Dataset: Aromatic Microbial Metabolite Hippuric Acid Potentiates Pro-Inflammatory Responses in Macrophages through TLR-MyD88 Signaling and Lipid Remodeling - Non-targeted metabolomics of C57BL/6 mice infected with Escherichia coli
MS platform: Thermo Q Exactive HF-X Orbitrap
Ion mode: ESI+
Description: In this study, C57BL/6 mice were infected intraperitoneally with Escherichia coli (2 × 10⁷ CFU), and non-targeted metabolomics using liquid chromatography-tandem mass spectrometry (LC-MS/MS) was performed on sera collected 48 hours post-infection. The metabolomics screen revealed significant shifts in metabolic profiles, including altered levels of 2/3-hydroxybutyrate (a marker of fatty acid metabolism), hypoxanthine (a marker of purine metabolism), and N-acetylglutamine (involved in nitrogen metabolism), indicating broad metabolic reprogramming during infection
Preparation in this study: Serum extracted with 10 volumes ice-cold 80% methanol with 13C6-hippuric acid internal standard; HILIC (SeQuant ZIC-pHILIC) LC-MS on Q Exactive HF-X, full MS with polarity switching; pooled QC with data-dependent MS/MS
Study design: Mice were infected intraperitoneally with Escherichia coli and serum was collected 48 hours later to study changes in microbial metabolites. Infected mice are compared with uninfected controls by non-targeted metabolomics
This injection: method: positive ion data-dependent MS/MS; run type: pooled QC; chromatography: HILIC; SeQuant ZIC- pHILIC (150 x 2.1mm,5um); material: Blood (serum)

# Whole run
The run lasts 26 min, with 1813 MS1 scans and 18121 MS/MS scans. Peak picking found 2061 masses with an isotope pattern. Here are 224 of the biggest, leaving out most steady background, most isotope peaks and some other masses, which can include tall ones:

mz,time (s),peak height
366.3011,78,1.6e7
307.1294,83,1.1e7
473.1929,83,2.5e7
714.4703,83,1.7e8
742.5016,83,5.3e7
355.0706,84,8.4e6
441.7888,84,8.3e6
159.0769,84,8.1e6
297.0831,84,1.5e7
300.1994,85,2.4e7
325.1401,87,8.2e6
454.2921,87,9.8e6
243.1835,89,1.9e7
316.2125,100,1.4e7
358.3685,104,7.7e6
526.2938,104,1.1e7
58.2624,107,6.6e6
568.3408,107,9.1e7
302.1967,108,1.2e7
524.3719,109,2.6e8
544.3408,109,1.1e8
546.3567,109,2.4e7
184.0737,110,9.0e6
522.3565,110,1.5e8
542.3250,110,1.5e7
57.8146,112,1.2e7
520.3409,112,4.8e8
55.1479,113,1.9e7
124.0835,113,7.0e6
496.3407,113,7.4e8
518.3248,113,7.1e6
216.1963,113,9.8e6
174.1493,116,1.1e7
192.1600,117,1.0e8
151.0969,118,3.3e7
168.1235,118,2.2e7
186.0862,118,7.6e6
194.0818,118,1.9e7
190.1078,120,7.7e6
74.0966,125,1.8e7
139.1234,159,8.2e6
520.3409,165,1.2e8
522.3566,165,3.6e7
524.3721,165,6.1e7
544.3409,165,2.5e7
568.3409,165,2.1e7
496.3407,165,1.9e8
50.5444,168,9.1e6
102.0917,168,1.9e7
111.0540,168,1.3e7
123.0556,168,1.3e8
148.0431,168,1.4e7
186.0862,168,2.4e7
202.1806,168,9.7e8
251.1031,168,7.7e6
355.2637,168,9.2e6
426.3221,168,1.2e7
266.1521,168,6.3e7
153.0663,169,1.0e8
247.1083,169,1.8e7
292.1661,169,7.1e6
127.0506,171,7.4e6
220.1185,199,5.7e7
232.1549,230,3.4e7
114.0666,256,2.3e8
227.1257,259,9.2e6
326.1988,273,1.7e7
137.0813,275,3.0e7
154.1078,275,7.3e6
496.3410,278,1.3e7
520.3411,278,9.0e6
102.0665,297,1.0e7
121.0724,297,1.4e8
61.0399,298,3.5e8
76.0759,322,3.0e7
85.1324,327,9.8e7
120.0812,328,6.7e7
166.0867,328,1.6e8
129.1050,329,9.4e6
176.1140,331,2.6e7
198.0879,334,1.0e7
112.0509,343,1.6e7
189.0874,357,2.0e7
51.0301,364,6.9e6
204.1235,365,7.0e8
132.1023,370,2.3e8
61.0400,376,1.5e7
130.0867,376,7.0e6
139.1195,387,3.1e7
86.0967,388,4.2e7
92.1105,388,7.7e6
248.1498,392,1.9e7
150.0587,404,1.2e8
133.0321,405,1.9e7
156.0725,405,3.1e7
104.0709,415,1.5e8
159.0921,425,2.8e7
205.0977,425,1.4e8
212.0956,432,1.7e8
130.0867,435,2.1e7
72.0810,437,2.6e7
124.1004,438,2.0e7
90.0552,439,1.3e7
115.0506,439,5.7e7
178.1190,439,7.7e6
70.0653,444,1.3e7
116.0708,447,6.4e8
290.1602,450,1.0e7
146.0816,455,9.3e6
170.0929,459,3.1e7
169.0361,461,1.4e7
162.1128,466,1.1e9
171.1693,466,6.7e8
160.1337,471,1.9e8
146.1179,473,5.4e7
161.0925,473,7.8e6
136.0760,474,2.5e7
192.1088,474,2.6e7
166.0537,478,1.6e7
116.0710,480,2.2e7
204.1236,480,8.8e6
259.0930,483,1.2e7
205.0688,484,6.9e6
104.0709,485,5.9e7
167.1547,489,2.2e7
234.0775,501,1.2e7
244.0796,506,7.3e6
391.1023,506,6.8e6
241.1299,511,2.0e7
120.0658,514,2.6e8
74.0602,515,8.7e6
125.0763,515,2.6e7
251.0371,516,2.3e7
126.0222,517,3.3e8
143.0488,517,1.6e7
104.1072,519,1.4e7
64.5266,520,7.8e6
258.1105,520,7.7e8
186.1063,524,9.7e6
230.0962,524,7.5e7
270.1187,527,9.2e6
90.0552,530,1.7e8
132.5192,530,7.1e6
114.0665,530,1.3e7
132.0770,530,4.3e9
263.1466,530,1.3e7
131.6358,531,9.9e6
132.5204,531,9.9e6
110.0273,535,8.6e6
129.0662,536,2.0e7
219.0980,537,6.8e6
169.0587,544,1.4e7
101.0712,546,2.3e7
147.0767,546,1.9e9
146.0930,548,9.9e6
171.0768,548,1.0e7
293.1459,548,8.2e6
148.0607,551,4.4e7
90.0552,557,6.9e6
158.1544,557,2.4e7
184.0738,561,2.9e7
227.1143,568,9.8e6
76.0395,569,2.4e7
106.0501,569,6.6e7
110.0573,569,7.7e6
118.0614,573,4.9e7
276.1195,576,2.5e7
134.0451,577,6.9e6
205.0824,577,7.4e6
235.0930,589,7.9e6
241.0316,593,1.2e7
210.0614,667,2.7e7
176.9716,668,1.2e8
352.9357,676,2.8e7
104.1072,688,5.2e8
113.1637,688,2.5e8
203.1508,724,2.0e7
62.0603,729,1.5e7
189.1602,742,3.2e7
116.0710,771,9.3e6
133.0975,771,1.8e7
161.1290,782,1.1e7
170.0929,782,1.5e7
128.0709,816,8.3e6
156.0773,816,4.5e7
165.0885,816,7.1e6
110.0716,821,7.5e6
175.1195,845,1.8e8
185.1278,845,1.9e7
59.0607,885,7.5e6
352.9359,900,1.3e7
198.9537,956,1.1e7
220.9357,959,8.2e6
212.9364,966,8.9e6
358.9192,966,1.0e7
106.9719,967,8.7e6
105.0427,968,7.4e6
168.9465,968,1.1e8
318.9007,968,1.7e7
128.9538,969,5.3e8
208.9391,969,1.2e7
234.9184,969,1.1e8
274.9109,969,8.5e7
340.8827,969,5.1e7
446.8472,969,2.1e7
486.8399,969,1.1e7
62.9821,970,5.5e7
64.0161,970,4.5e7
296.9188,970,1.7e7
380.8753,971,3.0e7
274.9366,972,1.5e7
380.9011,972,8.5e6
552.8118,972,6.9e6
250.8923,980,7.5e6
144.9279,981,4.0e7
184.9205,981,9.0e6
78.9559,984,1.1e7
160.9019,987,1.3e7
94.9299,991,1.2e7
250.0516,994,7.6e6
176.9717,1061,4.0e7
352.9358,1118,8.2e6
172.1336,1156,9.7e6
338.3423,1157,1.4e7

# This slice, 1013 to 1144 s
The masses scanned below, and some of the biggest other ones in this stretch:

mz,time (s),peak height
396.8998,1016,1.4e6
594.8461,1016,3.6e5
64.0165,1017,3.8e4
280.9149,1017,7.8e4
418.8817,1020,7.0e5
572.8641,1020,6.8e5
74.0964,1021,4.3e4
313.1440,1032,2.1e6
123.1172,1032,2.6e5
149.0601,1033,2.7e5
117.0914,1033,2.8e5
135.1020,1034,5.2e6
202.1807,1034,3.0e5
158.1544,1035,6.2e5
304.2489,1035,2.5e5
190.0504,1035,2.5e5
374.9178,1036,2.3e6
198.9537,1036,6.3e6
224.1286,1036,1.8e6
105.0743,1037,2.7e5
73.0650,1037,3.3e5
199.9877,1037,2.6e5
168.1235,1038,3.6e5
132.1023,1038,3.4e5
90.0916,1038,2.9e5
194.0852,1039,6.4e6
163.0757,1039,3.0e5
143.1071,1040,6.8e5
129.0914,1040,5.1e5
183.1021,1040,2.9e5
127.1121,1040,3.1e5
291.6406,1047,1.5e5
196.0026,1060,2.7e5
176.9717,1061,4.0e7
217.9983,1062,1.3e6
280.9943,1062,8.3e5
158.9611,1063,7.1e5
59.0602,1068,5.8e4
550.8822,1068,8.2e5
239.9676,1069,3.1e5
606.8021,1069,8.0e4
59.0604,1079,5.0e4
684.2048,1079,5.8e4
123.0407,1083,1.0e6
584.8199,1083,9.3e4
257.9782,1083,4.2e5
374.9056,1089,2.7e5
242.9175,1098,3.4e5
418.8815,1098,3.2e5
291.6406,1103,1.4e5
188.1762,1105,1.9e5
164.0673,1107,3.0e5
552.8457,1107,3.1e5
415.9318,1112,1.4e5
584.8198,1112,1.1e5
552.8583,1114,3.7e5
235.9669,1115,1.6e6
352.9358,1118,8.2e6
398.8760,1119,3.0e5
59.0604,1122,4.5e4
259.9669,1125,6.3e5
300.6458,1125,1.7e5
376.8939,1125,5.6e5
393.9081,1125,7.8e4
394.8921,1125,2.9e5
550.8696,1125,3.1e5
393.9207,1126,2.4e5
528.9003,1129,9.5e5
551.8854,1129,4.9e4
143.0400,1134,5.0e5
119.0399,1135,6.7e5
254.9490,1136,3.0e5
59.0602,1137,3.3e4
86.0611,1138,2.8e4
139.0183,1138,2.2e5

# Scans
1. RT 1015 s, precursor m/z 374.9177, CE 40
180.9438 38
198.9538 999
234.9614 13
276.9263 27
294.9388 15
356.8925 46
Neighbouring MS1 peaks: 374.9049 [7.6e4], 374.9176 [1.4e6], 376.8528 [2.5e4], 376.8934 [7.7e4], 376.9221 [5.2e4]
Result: Likely inorganic or metal-containing ion. (p = 0.80)

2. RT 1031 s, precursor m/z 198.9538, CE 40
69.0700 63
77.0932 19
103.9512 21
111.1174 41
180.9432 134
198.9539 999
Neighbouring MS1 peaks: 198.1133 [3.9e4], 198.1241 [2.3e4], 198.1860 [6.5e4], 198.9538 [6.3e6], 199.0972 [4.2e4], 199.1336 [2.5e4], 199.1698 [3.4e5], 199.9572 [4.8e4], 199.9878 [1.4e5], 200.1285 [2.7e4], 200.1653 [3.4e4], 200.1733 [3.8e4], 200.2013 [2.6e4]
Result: Likely Medronic acid, O=P(O)(O)CP(=O)(O)O (CH6O6P2, [M+Na]+).

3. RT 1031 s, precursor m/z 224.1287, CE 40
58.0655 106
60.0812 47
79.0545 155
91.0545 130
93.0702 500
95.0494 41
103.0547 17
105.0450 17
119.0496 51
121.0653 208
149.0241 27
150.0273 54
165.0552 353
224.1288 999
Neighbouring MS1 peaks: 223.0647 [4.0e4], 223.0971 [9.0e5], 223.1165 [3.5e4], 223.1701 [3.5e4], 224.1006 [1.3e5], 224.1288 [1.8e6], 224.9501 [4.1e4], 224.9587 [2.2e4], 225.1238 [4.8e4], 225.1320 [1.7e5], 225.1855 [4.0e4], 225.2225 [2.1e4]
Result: Ion formula C12H18NO3+; adduct and structure open. (p = 1.00).
Chance of each structure for C12H18NO3 [M]+: tyrosine betaine, C[N+](C)(C)C(Cc1ccc(O)cc1)C(=O)O (10%); C[N+](C)(C)CC(OC(=O)O)c1ccccc1 (in silico) (5%); something else (85%)
Peak assignments: 224.1288 C12H18NO3+ (precursor); 165.0552 C9H9O3+ loss of C3H9N; 121.0653 C8H9O+ loss of C4H9NO2; 119.0496 C8H7O+ loss of C4H11NO2; 95.0494 C6H7O+ loss of C6H11NO2; 93.0702 C7H9+ loss of C5H9NO3; 91.0545 C7H7+ loss of C5H11NO3; 79.0545 C6H7+ loss of C6H11NO3; 60.0812 C3H10N+ loss of C9H8O3; 58.0655 C3H8N+ loss of C9H10O3

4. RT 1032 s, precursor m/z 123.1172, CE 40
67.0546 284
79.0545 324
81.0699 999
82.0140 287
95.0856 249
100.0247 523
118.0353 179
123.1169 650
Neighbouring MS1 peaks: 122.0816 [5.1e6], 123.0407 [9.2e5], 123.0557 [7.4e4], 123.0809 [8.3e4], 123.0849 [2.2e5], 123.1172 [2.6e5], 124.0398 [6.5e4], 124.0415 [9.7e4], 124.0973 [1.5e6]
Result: Ion formula probably C9H15+. (p = 0.83) The spectrum may be mixed.
Peak assignments: 123.1169 C9H15+ (precursor); 95.0856 C7H11+ loss of C2H4; 81.0699 C6H9+ loss of C3H6; 79.0545 C6H7+ loss of C3H8; 67.0546 C5H7+ loss of C4H8

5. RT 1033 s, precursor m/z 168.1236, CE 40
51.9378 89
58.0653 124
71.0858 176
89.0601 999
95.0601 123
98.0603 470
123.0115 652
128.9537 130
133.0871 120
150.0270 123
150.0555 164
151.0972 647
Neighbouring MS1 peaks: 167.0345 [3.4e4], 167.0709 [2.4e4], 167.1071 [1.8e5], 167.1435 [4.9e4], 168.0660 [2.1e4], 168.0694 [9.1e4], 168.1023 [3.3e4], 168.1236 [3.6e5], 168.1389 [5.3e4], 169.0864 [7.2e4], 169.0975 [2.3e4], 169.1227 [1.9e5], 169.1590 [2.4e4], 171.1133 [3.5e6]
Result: Ion formula C6H18NO4+; adduct and structure open. (p = 1.00).
Peak assignments: 151.0972 C6H15O4+ loss of NH3; 133.0871 C6H13O3+ loss of H2O + NH3; 89.0601 C4H9O2+; 71.0858 C5H11+

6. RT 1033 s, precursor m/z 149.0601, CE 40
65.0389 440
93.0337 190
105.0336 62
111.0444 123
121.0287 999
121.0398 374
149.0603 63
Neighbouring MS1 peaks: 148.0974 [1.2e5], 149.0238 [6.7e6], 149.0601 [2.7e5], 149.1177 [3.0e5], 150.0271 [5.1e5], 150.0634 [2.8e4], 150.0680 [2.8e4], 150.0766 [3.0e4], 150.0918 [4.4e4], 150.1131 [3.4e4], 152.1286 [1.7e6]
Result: Ion formula C9H9O2+; adduct and structure open. (p = 1.00).
Chance of each structure for C9H10O3 [M+H-H2O]+: Ethyl salicylate, CCOC(=O)c1ccccc1O (23%); 2-Ethoxybenzoic acid, CCOc1ccccc1C(=O)O (3%); something else (74%)
Peak assignments: 149.0603 C9H9O2+ (precursor); 121.0287 C7H5O2+ loss of C2H4; 111.0444 C6H7O2+ loss of C3H2; 105.0336 C7H5O+ loss of C2H4O; 93.0337 C6H5O+ loss of C3H4O; 65.0389 C5H5+ loss of C4H4O2

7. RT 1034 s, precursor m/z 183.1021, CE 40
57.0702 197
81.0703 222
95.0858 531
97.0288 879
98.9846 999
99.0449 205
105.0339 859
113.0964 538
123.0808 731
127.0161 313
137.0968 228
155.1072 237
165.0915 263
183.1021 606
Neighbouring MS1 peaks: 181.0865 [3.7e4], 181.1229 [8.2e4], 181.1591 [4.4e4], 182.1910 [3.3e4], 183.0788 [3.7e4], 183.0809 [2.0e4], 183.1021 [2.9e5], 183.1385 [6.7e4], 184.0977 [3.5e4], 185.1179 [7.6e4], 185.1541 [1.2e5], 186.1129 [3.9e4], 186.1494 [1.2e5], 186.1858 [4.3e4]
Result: Ion formula C10H15O3+; adduct and structure open. (p = 1.00).
Peak assignments: 183.1021 C10H15O3+ (precursor); 165.0915 C10H13O2+ loss of H2O; 155.1072 C9H15O2+ loss of CO; 137.0968 C9H13O+ loss of CH2O2; 123.0808 C8H11O+ loss of C2H4O2; 113.0964 C7H13O+ loss of C3H2O2; 105.0339 C7H5O+; 99.0449 C5H7O2+ loss of C5H8O; 97.0288 C5H5O2+ loss of C5H10O; 95.0858 C7H11+ loss of C3H4O3; 81.0703 C6H9+ loss of C4H6O3; 57.0702 C4H9+ loss of C6H6O3

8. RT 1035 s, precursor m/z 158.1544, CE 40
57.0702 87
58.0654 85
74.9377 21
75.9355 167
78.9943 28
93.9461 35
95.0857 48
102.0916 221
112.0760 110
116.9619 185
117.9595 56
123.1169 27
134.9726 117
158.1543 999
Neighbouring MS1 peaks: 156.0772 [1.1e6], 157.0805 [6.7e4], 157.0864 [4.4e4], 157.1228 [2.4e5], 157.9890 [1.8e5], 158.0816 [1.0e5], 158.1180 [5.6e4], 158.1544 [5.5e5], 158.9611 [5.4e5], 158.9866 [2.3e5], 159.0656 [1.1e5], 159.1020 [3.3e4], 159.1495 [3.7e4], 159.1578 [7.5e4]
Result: Ion formula probably C9H20NO+.

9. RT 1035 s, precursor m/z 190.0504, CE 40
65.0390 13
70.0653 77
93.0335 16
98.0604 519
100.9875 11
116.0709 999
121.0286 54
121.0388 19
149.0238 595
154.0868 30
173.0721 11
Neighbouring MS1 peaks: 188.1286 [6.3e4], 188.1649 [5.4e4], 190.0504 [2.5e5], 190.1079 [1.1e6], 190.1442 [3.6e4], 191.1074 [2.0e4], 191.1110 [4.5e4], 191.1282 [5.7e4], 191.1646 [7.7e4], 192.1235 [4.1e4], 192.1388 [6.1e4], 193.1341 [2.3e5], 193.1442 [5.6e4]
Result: Ion formula probably C10H8NO3+. The spectrum may be mixed.

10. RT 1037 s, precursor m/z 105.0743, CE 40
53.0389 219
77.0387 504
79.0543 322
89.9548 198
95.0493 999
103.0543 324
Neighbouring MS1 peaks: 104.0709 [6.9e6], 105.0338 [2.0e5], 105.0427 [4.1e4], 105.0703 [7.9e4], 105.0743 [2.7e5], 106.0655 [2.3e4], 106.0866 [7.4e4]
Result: Not annotated. The spectrum may be mixed.

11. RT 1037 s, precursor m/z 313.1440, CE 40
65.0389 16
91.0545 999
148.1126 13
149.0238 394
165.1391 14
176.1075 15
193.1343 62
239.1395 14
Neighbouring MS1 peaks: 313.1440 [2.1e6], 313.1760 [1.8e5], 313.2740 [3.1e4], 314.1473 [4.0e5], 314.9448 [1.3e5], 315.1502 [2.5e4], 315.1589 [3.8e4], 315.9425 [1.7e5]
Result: [M+H]+ of C19H20O4; probably Benzyl butyl phthalate, CCCCOC(=O)c1ccccc1C(=O)OCc1ccccc1 or a near isomer. (p = 0.86).
Peak assignments: 149.0238 C8H5O3+ loss of C11H16O; 91.0545 C7H7+

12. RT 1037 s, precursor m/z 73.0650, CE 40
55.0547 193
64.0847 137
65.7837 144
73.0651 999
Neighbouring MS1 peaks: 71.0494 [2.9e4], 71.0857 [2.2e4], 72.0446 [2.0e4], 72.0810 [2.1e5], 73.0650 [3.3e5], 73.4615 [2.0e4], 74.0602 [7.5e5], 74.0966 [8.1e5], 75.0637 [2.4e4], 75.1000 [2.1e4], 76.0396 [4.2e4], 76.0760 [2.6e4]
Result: Ion formula C4H9O+; adduct and structure open. Another ion of the same compound would help confirm this.

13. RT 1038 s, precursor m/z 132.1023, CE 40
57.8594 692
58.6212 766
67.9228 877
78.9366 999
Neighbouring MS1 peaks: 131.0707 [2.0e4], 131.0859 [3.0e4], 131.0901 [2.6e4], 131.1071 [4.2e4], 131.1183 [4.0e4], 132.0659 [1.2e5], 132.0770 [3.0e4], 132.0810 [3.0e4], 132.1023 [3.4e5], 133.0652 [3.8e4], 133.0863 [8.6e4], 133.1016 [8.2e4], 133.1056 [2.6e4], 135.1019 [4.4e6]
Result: Ion formula C6H14NO2+; adduct and structure open. Another ion of the same compound would help confirm this. Some main peaks are unassigned, so the spectrum may be mixed.

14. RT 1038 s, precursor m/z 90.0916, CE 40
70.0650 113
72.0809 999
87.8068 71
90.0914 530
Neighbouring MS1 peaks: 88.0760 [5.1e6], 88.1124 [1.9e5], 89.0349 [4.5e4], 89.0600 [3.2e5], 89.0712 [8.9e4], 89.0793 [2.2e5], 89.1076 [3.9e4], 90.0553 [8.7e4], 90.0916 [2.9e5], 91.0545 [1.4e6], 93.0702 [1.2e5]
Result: Ion formula C4H12NO+; adduct and structure open. Possibly formed in the source. (p = 1.00).
Peak assignments: 90.0914 C4H12NO+ (precursor); 72.0809 C4H10N+ loss of H2O

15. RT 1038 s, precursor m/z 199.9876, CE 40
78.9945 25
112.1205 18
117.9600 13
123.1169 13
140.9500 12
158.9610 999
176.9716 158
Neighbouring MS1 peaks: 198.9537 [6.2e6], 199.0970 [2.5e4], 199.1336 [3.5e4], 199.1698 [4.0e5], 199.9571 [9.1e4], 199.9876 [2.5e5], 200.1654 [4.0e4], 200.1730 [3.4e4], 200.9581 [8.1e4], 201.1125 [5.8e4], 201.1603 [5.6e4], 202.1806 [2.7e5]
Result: Ion formula probably C3H8NO5P2+. (p = 0.66).
Peak assignments: 158.9610 CH5O5P2+ loss of C2H3N

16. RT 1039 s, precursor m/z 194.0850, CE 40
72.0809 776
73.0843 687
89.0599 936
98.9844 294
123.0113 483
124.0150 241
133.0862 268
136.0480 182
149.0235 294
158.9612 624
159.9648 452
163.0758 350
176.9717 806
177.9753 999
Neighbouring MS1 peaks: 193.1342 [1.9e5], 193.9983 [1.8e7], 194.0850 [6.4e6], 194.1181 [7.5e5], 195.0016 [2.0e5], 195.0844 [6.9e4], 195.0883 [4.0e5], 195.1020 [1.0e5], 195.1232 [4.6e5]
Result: Ion formula C7H16NO3S+; adduct and structure open. Another ion of the same compound would help confirm this. Some main peaks are unassigned, so the spectrum may be mixed. The spectrum may be mixed.

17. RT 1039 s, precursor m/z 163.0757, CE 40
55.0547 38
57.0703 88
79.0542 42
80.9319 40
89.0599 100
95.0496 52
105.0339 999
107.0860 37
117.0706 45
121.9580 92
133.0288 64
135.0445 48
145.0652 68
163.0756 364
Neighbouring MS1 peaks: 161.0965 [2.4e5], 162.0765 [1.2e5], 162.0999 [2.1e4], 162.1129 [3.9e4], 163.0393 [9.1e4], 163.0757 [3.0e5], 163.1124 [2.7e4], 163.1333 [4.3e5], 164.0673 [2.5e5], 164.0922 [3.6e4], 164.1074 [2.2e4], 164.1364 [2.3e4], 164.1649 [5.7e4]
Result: Likely Allyl benzoate, C=CCOC(=O)c1ccccc1 (C10H10O2, [M+H]+). (p = 0.73) The spectrum may be mixed.
Chance of each structure for C10H10O2 [M+H]+: Allyl benzoate, C=CCOC(=O)c1ccccc1 (73%); Benzoylacetone, CC(=O)CC(=O)c1ccccc1 (9%); something else (18%)
Peak assignments: 163.0756 C10H11O2+ (precursor); 145.0652 C10H9O+ loss of H2O; 135.0445 C8H7O2+ loss of C2H4; 133.0288 C8H5O2+ loss of C2H6; 117.0706 C9H9+ loss of CH2O2; 105.0339 C7H5O+ benzoyl; 95.0496 C6H7O+ loss of C4H4O; 79.0542 C6H7+ from *c1ccccc1

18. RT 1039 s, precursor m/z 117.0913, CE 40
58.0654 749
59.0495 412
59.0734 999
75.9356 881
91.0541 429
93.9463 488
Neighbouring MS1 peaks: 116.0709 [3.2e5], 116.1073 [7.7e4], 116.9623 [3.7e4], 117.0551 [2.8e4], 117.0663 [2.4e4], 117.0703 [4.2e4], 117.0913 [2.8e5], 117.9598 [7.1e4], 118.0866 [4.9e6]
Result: Ion formula probably C6H13O2+. Possibly formed in the source. Some main peaks are unassigned, so the spectrum may be mixed.

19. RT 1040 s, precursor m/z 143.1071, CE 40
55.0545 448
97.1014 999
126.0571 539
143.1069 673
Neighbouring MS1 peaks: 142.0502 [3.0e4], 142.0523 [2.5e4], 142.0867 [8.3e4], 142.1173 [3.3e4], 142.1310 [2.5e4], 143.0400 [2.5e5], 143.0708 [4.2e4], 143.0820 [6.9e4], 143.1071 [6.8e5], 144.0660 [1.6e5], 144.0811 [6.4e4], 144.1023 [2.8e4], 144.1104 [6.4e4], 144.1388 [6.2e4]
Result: Ion formula C8H15O2+; adduct and structure open. (p = 1.00).
Chance of each structure for C8H14O2 [M+H]+: Cycloheptanecarboxylic acid, O=C(O)C1CCCCCC1 (34%); 3-ethyl-5-methyloxan-2-one, CCC1CC(C)COC1=O (4%); something else (62%)
Peak assignments: 143.1069 C8H15O2+ (precursor); 97.1014 C7H13+ loss of CH2O2; 55.0545 C4H7+ loss of C4H8O2

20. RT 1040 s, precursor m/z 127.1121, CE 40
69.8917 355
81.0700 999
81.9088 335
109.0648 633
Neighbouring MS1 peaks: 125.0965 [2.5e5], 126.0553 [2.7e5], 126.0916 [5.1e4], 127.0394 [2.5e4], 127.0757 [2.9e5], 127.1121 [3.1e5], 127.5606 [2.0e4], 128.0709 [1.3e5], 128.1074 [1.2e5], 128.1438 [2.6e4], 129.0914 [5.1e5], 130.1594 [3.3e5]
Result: Ion formula C8H15O+; adduct and structure open. The spectrum may be mixed.

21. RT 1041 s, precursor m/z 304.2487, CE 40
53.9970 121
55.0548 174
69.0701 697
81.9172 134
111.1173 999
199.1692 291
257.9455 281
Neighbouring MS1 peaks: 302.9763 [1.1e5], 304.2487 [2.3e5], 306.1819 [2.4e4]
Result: [M+NH4]+ of C16H30O4; probably 2,2,4-Trimethyl-1,3-pentadienol diisobutyrate, CC(C)C(=O)OCC(C)(C)C(OC(=O)C(C)C)C(C)C or a near isomer. (p = 0.88).
Chance of each structure for C16H30O4 [M+NH4]+: 2,2,4-Trimethyl-1,3-pentadienol diisobutyrate, CC(C)C(=O)OCC(C)(C)C(OC(=O)C(C)C)C(C)C (44%); something else (56%)
Peak assignments: 199.1692 C12H23O2+ loss of C4H11NO2; 111.1173 C8H15+ loss of C8H19NO4; 69.0701 C5H9+; 55.0548 C4H7+

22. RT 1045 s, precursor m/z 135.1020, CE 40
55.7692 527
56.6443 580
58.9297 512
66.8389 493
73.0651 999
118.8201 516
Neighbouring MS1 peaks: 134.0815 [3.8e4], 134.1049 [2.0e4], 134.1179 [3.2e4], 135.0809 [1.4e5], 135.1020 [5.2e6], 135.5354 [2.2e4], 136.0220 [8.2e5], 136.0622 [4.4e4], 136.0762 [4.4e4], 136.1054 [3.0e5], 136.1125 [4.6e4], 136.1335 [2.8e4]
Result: Ion formula C6H15O3+; adduct and structure open. This scan alone may not settle the call. Some main peaks are unassigned, so the spectrum may be mixed.

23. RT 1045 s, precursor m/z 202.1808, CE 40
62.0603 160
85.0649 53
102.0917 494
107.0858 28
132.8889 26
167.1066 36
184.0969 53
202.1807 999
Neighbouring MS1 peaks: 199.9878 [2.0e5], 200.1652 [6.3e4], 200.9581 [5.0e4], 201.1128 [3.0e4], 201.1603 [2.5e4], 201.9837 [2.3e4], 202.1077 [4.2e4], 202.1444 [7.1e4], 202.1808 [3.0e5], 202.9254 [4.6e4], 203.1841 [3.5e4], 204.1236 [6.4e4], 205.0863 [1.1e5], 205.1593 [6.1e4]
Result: Tentatively 4-Hydroxy-1-(2-hydroxyethyl)-2,2,6,6-tetramethylpiperidine, CC1(C)CC(O)CC(C)(C)N1CCO or a related isomer (C11H23NO2, [M+H]+). (p = 0.52). Likely class: Piperidines.
Chance of each structure for C11H23NO2 [M+H]+: 4-Hydroxy-1-(2-hydroxyethyl)-2,2,6,6-tetramethylpiperidine, CC1(C)CC(O)CC(C)(C)N1CCO (38%); 1-(2-hydroxyethyl)-2,2,5,6-tetramethylpiperidin-4-ol, CC1C(O)CC(C)(C)N(CCO)C1C (4%); 1-(2-hydroxyethyl)-2,2,5,5-tetramethylpiperidin-4-ol, CC1(C)CN(CCO)C(C)(C)CC1O (4%); something else (54%)
Peak assignments: 202.1807 C11H24NO2+ (precursor); 107.0858 C8H11+; 102.0917 C5H12NO+ loss of C6H12O; 85.0649 C5H9O+ loss of C6H15NO; 62.0603 C2H8NO+ loss of C9H16O

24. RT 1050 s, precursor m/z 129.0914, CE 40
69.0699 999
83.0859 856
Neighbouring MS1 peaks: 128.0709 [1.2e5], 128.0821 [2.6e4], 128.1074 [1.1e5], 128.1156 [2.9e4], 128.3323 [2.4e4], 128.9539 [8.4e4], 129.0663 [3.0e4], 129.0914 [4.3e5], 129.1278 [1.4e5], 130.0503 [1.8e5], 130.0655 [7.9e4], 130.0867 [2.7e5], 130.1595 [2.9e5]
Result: Ion formula C7H13O2+; adduct and structure open. (p = 1.00).
Chance of each structure for C7H12O2 [M+H]+: Methyl (Z)-3-hexenoate, CCC=CCC(=O)OC (16%); 5-propyloxolan-2-one, CCCC1CCC(=O)O1 (16%); 3,3,4-trimethyloxolan-2-one, CC1COC(=O)C1(C)C (4%); 1-methoxy-4-methylpent-3-en-2-one, COCC(=O)C=C(C)C (3%); something else (61%)
Peak assignments: 83.0859 C6H11+ loss of CH2O2; 69.0699 C5H9+ loss of C2H4O2

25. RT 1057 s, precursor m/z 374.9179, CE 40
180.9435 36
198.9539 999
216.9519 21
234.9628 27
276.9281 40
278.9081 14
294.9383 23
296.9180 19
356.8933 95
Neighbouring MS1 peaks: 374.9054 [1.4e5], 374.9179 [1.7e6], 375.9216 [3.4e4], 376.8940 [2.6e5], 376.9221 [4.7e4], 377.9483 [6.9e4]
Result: Likely inorganic or metal-containing ion. (p = 0.80)

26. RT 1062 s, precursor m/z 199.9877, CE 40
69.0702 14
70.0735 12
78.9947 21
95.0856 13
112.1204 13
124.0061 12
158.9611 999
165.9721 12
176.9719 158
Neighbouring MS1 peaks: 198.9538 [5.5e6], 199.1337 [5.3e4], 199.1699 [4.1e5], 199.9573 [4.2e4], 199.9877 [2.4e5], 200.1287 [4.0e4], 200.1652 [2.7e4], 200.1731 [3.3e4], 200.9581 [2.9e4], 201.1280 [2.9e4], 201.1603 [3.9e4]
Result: Ion formula probably C3H8NO5P2+. (p = 0.51).
Peak assignments: 158.9611 CH5O5P2+ loss of C2H3N

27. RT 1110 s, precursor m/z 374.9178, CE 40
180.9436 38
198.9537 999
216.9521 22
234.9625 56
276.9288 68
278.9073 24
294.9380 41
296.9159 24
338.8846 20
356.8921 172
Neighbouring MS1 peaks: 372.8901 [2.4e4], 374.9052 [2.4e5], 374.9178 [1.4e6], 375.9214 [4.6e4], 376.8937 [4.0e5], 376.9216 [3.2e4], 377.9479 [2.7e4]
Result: Likely inorganic or metal-containing ion. (p = 0.80)

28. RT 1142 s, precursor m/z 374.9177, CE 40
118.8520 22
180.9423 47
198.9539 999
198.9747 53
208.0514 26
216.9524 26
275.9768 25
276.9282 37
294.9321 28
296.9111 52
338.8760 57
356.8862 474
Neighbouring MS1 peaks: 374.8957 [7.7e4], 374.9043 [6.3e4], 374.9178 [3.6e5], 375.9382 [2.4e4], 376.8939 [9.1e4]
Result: Likely inorganic or metal-containing ion. (p = 0.80)

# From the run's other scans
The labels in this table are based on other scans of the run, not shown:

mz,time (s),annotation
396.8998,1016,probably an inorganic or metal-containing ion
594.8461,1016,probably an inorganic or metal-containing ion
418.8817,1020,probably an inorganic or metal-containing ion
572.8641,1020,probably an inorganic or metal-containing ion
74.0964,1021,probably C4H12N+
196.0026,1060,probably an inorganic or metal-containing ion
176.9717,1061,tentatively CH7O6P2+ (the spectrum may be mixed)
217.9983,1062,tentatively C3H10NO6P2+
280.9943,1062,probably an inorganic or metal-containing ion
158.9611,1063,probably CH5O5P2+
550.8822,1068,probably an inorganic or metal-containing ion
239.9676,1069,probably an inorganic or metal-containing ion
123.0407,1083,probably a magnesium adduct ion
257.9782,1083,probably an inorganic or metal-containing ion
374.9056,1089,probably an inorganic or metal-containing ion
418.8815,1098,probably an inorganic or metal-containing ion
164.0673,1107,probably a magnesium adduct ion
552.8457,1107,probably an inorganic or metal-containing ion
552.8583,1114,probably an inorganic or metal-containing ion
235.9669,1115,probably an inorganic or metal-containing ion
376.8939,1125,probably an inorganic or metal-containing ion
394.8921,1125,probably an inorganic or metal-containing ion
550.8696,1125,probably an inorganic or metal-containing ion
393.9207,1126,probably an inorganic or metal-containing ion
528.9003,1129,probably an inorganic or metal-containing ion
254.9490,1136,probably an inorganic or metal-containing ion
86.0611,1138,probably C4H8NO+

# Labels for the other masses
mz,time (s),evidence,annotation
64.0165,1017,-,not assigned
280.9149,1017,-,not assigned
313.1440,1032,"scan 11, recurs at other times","likely Benzyl butyl phthalate or an isomer, C19H20O4 [M+H]+, usually a lab contaminant (perhaps background, or a peak's tail)"
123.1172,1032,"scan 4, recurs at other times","tentatively C9H15+ (the spectrum may be mixed) (perhaps background, or a peak's tail)"
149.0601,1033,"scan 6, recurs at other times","C9H9O2+ (perhaps background, or a peak's tail)"
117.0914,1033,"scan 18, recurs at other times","tentatively C6H13O2+ (the spectrum may be mixed) (perhaps background, or a peak's tail)"
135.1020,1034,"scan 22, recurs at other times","probably C6H15O3+ (the spectrum may be mixed) (perhaps background, or a peak's tail)"
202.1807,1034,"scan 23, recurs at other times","tentatively 4-Hydroxy-1-(2-hydroxyethyl)-2,2,6,6-tetramethylpiperidine or an isomer, C11H23NO2 [M+H]+, usually a lab contaminant (perhaps background, or a peak's tail)"
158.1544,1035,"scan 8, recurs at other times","tentatively C9H20NO+ (perhaps background, or a peak's tail)"
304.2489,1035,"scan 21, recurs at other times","likely 2,2,4-Trimethyl-1,3-pentadienol diisobutyrate or an isomer, C16H30O4 [M+NH4]+, usually a lab contaminant (perhaps background, or a peak's tail)"
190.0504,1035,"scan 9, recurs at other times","tentatively C10H8NO3+ (the spectrum may be mixed) (perhaps background, or a peak's tail)"
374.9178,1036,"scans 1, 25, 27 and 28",probably an inorganic or metal-containing ion
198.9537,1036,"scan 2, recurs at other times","likely Medronic acid, CH6O6P2 [M+Na]+ (perhaps background, or a peak's tail)"
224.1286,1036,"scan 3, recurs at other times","C12H18NO3+ (perhaps background, or a peak's tail)"
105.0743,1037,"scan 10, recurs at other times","not assigned (perhaps background, or a peak's tail)"
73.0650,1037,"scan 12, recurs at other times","probably C4H9O+ (perhaps background, or a peak's tail)"
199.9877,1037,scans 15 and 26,tentatively C3H8NO5P2+
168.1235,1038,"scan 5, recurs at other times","C6H18NO4+ (perhaps background, or a peak's tail)"
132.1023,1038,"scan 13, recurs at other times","probably C6H14NO2+ (the spectrum may be mixed) (perhaps background, or a peak's tail)"
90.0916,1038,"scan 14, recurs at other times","C4H12NO+ (perhaps background, or a peak's tail)"
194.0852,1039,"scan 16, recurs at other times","probably C7H16NO3S+ (the spectrum may be mixed) (perhaps background, or a peak's tail)"
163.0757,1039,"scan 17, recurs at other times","likely Allyl benzoate, C10H10O2 [M+H]+ (the spectrum may be mixed) (perhaps background, or a peak's tail)"
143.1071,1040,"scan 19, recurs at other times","C8H15O2+ (perhaps background, or a peak's tail)"
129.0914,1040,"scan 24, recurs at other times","C7H13O2+ (perhaps background, or a peak's tail)"
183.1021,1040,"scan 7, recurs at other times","C10H15O3+ (perhaps background, or a peak's tail)"
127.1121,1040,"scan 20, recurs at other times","probably C8H15O+ (the spectrum may be mixed) (perhaps background, or a peak's tail)"
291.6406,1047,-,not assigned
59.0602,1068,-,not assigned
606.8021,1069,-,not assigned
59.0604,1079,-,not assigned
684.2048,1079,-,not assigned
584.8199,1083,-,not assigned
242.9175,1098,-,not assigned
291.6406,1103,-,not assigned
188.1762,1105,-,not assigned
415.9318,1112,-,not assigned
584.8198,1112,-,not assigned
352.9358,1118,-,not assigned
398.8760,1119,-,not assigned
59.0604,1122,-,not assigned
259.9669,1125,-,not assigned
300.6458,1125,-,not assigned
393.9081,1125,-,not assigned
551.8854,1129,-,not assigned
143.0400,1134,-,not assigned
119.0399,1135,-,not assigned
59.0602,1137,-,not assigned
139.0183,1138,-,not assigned